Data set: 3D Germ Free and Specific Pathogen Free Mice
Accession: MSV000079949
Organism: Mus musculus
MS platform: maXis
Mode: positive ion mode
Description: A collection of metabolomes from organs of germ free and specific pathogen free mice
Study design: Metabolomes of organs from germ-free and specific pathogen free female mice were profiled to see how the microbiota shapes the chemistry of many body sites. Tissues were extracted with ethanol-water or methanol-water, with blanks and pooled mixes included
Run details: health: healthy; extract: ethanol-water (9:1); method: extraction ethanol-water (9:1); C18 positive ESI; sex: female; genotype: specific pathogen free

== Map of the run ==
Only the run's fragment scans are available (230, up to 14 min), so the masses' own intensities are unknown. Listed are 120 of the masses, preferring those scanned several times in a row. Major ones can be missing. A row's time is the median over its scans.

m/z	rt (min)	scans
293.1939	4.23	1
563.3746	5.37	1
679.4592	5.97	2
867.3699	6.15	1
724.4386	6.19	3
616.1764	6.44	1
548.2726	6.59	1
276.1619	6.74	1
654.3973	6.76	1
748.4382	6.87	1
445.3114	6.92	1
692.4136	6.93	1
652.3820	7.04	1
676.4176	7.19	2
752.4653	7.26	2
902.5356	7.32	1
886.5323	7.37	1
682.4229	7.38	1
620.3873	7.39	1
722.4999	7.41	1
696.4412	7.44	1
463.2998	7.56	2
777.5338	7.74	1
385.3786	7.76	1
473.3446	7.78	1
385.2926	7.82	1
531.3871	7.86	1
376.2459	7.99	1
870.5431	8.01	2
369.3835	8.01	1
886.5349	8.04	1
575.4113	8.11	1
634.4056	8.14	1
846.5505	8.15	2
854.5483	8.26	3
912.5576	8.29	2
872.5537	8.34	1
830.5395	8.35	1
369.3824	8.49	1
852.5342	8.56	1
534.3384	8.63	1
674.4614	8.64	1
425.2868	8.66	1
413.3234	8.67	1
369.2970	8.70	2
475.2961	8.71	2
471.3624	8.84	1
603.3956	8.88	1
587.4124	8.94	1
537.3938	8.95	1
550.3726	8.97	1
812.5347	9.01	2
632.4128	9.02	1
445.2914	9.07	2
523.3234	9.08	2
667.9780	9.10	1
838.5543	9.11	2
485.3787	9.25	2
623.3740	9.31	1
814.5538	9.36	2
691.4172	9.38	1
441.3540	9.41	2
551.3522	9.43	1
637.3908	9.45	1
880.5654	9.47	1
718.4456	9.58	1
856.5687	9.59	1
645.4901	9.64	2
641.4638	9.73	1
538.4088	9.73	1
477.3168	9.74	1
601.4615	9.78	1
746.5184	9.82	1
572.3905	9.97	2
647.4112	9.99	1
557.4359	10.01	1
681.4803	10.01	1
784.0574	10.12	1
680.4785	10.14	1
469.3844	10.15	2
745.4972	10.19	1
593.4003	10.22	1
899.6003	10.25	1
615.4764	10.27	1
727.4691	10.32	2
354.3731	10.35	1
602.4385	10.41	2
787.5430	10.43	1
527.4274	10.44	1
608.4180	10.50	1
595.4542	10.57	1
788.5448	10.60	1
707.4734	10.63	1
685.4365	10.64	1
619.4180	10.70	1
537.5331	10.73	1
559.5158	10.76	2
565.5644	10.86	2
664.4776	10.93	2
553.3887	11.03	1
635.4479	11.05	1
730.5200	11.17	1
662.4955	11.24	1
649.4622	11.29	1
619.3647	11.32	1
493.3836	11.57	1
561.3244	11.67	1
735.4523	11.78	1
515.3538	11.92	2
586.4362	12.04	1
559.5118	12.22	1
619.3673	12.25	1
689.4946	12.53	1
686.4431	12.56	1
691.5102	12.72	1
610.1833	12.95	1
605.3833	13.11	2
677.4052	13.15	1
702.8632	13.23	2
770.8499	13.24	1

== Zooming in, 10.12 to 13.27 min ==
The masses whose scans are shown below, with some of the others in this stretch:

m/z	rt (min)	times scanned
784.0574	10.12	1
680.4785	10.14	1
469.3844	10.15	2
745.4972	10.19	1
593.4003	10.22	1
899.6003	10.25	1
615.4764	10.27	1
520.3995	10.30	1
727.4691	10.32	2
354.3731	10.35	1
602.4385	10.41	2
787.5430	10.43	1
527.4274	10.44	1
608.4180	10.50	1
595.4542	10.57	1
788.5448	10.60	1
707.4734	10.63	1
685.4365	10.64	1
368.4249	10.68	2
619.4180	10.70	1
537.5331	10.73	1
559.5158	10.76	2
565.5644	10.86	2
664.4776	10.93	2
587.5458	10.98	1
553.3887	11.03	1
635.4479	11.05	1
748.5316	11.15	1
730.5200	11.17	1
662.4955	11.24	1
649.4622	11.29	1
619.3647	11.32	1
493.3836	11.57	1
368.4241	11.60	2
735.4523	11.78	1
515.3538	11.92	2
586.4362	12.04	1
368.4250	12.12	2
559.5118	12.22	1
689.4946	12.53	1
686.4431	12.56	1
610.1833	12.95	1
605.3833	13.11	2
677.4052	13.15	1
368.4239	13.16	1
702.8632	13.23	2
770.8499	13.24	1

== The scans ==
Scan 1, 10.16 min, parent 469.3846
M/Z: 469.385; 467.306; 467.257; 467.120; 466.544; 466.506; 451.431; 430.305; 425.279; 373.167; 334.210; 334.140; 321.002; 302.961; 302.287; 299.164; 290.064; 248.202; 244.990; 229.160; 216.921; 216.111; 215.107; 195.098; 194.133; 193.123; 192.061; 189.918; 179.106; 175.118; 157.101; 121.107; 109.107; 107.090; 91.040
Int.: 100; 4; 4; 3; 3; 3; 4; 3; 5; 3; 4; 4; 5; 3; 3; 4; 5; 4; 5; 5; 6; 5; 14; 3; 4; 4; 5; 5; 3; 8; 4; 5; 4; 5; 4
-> Small ions: 157.101 C12H13+, 91.040 C3H7O3+.

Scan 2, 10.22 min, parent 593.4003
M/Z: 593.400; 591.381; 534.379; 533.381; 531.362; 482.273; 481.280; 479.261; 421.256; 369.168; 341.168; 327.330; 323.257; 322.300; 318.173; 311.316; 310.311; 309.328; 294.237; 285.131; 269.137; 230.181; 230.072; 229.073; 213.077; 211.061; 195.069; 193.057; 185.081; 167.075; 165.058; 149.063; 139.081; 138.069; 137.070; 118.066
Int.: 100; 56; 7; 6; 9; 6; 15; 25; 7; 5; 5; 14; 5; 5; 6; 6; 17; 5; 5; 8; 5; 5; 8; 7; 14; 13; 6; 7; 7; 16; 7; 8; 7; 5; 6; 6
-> Ion formula probably C32H58NaO8+. This scan alone may not settle the call.

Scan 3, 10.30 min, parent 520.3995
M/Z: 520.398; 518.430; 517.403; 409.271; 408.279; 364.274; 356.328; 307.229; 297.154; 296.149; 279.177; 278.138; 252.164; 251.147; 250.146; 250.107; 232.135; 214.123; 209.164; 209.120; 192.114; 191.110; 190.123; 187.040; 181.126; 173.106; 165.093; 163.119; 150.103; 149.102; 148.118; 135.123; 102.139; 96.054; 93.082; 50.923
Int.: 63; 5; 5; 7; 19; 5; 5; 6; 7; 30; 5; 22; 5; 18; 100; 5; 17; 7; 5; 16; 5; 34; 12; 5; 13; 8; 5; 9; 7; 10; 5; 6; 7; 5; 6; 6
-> Ion formula probably C31H54NO5+. This scan alone may not settle the call.

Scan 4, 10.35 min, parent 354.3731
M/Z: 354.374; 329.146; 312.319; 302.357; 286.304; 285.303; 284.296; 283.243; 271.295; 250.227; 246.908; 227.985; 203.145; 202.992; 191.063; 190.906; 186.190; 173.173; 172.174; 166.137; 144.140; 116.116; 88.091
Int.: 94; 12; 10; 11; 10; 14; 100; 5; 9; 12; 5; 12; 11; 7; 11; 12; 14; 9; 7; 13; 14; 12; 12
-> Tentatively N-undecyldodecanamide, CCCCCCCCCCCNC(=O)CCCCCCCCCCC or a related isomer (C23H47NO, [M+H]+).

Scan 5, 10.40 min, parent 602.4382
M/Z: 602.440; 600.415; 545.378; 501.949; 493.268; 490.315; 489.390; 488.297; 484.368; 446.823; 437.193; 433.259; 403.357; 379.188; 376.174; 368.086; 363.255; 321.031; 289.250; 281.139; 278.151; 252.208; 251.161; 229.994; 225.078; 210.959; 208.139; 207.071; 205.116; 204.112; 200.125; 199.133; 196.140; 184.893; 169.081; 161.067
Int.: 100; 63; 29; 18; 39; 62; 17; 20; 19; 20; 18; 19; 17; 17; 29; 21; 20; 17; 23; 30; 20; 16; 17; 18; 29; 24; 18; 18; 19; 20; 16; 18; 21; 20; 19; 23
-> Ion formula probably C34H61NNaO6+. This scan alone may not settle the call.

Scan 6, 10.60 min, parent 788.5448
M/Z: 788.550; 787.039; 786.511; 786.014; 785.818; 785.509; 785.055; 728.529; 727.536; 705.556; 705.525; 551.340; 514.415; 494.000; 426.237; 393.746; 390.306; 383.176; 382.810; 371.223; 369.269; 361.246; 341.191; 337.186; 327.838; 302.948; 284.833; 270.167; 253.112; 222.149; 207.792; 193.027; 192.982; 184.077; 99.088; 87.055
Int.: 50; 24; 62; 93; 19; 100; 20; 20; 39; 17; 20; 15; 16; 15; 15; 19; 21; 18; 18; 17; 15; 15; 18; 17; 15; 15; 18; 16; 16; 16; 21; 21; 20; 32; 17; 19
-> Ion formula probably C42H79NO10P+. This scan alone may not settle the call.

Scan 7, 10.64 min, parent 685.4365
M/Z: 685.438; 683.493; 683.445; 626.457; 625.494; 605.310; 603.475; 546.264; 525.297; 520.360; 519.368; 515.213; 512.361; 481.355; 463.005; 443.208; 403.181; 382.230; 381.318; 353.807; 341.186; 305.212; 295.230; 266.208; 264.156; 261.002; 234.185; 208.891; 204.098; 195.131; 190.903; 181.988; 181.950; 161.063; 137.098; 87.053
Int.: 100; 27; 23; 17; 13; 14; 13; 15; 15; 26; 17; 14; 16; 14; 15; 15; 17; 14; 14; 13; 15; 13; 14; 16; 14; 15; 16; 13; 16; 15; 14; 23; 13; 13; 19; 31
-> Ion formula C42H63NaO4P+; adduct and structure open. Another ion of the same compound would help confirm this.

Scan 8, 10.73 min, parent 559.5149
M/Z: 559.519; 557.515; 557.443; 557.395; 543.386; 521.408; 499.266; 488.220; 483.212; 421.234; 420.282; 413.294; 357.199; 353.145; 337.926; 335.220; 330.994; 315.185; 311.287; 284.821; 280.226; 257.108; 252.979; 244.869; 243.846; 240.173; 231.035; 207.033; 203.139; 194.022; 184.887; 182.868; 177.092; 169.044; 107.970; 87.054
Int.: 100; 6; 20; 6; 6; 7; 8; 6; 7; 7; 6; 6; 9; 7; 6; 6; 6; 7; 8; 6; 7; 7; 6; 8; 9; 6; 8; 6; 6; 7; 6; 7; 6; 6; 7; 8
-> Ion formula probably C34H68N2NaO2+. Another ion of the same compound would help confirm this.

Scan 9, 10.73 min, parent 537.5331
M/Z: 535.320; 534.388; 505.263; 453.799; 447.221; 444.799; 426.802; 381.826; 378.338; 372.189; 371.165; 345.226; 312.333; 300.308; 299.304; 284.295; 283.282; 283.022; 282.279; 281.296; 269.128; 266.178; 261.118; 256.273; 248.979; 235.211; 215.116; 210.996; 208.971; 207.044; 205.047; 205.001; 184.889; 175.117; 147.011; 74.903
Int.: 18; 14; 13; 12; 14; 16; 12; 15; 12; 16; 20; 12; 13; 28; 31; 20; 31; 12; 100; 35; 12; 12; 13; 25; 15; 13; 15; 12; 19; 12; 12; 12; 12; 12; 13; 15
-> Ion formula probably C34H69N2O2+. Much of the strong signal is not assigned to this ion.

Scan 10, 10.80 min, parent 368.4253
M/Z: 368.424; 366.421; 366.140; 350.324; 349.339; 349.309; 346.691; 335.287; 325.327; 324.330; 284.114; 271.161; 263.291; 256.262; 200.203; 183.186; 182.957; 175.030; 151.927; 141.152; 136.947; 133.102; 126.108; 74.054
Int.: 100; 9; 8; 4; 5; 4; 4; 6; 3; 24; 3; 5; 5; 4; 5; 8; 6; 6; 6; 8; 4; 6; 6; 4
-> Ion formula probably C25H54N+. This scan alone may not settle the call.

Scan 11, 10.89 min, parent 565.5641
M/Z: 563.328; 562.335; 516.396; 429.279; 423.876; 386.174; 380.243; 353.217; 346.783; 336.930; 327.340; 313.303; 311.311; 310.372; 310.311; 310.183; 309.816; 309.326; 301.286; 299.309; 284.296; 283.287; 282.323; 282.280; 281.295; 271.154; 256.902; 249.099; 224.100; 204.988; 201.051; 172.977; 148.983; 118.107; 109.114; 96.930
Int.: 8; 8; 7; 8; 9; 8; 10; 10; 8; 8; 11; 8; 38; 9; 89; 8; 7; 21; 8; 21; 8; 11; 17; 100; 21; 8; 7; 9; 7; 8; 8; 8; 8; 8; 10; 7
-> Ion formula probably C36H73N2O2+. (p = 0.58).
Possible structures for C36H72N2O2 [M+H]+ (probability): N-[2-(hexadecanoylamino)ethyl]octadecanamide, CCCCCCCCCCCCCCCCCC(=O)NCCNC(=O)CCCCCCCCCCCCCCC 0.20; N-[4-(hexadecanoylamino)butyl]hexadecanamide, CCCCCCCCCCCCCCCC(=O)NCCCCNC(=O)CCCCCCCCCCCCCCC 0.06; other 0.74
Peaks: 310.311: C20H40NO+; 309.326: C20H41N2+; 301.286: C17H37N2O2+; 284.296: C18H38NO+; 282.280: C18H36NO+; 281.295: C18H37N2+

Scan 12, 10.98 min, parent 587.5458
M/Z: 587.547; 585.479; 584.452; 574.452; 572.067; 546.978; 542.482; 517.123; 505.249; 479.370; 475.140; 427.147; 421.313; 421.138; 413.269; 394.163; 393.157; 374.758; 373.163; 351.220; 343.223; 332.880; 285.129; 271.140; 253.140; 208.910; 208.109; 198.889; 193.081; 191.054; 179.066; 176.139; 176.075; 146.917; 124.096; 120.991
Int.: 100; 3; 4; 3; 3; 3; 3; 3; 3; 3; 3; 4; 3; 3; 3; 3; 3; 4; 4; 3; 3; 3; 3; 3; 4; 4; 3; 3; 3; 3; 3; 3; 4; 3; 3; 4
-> Ion formula probably C36H72N2NaO2+. Another ion of the same compound would help confirm this.

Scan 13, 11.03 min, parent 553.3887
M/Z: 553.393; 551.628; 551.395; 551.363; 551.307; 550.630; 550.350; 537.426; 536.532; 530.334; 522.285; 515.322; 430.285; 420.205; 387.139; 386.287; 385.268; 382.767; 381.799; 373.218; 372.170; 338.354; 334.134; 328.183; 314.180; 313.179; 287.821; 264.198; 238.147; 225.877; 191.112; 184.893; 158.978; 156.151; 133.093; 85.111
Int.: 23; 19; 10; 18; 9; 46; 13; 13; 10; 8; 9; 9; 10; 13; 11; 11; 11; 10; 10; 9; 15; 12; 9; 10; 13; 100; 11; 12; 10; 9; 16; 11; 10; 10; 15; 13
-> Ion formula probably C33H54NaO5+. This scan alone may not settle the call. Much of the strong signal is not assigned to this ion.

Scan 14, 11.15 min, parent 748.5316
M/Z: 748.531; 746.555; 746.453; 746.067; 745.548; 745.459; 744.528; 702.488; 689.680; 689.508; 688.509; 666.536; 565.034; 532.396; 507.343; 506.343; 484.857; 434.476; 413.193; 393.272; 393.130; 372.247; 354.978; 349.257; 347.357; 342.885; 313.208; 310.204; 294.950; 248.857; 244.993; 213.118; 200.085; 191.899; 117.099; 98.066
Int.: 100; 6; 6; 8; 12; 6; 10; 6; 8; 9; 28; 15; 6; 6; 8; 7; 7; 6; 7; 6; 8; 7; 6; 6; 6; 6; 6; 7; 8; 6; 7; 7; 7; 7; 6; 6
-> Mass differences fit C2H6O to 702.488, C2H4O2 to 688.509.

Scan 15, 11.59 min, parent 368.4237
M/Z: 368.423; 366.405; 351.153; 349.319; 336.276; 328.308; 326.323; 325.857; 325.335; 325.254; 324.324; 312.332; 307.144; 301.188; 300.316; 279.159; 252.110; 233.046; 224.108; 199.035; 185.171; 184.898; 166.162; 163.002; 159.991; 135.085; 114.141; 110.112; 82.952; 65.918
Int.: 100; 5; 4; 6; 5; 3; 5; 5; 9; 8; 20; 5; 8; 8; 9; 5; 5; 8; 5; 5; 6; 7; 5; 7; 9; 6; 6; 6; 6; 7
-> Ion formula probably C25H54N+. This scan alone may not settle the call.

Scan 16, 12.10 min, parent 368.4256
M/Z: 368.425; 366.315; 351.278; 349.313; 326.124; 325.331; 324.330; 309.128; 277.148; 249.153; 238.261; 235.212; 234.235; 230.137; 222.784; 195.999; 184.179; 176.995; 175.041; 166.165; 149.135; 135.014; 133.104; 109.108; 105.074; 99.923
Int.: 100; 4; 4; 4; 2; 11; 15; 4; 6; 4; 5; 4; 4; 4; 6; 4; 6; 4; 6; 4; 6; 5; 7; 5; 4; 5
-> Ion formula probably C25H54N+. This scan alone may not settle the call.

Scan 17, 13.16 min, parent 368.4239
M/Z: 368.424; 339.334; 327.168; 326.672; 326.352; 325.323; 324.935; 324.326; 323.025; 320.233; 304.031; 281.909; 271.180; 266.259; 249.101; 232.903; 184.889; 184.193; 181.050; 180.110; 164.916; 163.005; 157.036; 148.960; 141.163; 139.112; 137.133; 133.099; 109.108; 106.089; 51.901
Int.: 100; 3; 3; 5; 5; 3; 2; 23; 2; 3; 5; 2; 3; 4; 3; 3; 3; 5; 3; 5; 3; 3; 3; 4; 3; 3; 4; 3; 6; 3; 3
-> Ion formula probably C25H54N+.

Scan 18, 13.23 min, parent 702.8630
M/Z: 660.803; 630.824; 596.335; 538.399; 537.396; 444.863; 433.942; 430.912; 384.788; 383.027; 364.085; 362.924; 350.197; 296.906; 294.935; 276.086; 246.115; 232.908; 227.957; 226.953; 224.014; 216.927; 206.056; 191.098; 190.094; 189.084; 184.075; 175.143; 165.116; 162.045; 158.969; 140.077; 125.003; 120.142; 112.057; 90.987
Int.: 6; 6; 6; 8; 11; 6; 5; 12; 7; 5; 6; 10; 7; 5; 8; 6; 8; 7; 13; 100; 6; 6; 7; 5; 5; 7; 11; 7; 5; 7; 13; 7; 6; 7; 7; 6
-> Reads as salt cluster ion. This scan alone may not settle the call. (p = 0.89)

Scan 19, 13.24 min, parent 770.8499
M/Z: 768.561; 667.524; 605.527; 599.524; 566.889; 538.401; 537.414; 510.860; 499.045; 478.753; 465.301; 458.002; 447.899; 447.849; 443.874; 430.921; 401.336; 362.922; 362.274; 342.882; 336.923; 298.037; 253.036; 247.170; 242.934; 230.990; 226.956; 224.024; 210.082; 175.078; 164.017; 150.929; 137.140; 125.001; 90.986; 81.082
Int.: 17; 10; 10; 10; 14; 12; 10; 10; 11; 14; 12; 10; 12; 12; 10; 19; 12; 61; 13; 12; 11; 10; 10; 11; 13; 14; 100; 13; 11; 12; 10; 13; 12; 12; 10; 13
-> Reads as salt cluster ion. This scan alone may not settle the call. (p = 0.88)

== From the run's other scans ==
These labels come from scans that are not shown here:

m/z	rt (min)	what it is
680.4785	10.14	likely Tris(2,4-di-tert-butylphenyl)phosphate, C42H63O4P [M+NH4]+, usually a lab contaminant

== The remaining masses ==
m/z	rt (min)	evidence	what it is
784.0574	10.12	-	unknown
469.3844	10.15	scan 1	unknown
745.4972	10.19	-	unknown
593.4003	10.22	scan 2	tentatively C32H58NaO8+
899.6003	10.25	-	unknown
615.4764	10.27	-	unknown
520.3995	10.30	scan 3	tentatively C31H54NO5+
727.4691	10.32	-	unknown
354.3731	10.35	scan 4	tentatively N-undecyldodecanamide or an isomer, C23H47NO [M+H]+
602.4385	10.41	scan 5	tentatively C34H61NNaO6+
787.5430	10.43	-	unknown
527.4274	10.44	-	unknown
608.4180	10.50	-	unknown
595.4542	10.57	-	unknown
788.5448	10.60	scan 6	tentatively C42H79NO10P+
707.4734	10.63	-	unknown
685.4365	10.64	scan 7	probably C42H63NaO4P+
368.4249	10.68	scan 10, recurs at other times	tentatively C25H54N+ (perhaps background, or a peak's tail)
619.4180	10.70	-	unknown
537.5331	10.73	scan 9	tentatively C34H69N2O2+ (the spectrum may be mixed)
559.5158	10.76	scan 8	tentatively C34H68N2NaO2+
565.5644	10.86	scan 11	tentatively C36H73N2O2+
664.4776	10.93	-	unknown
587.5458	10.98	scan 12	tentatively C36H72N2NaO2+
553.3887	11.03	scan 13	tentatively C33H54NaO5+ (the spectrum may be mixed)
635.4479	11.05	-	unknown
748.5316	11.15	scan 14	unknown
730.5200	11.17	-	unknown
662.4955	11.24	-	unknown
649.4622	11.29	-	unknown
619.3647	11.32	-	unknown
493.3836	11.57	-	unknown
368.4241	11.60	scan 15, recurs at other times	tentatively C25H54N+ (perhaps background, or a peak's tail)
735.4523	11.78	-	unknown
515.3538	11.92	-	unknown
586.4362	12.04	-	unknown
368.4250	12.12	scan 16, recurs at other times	tentatively C25H54N+ (perhaps background, or a peak's tail)
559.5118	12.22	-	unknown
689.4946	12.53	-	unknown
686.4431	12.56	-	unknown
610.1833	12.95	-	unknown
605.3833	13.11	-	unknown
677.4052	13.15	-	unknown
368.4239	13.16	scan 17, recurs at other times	tentatively C25H54N+ (perhaps background, or a peak's tail)
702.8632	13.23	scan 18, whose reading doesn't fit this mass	unknown
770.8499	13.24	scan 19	probably a salt cluster ion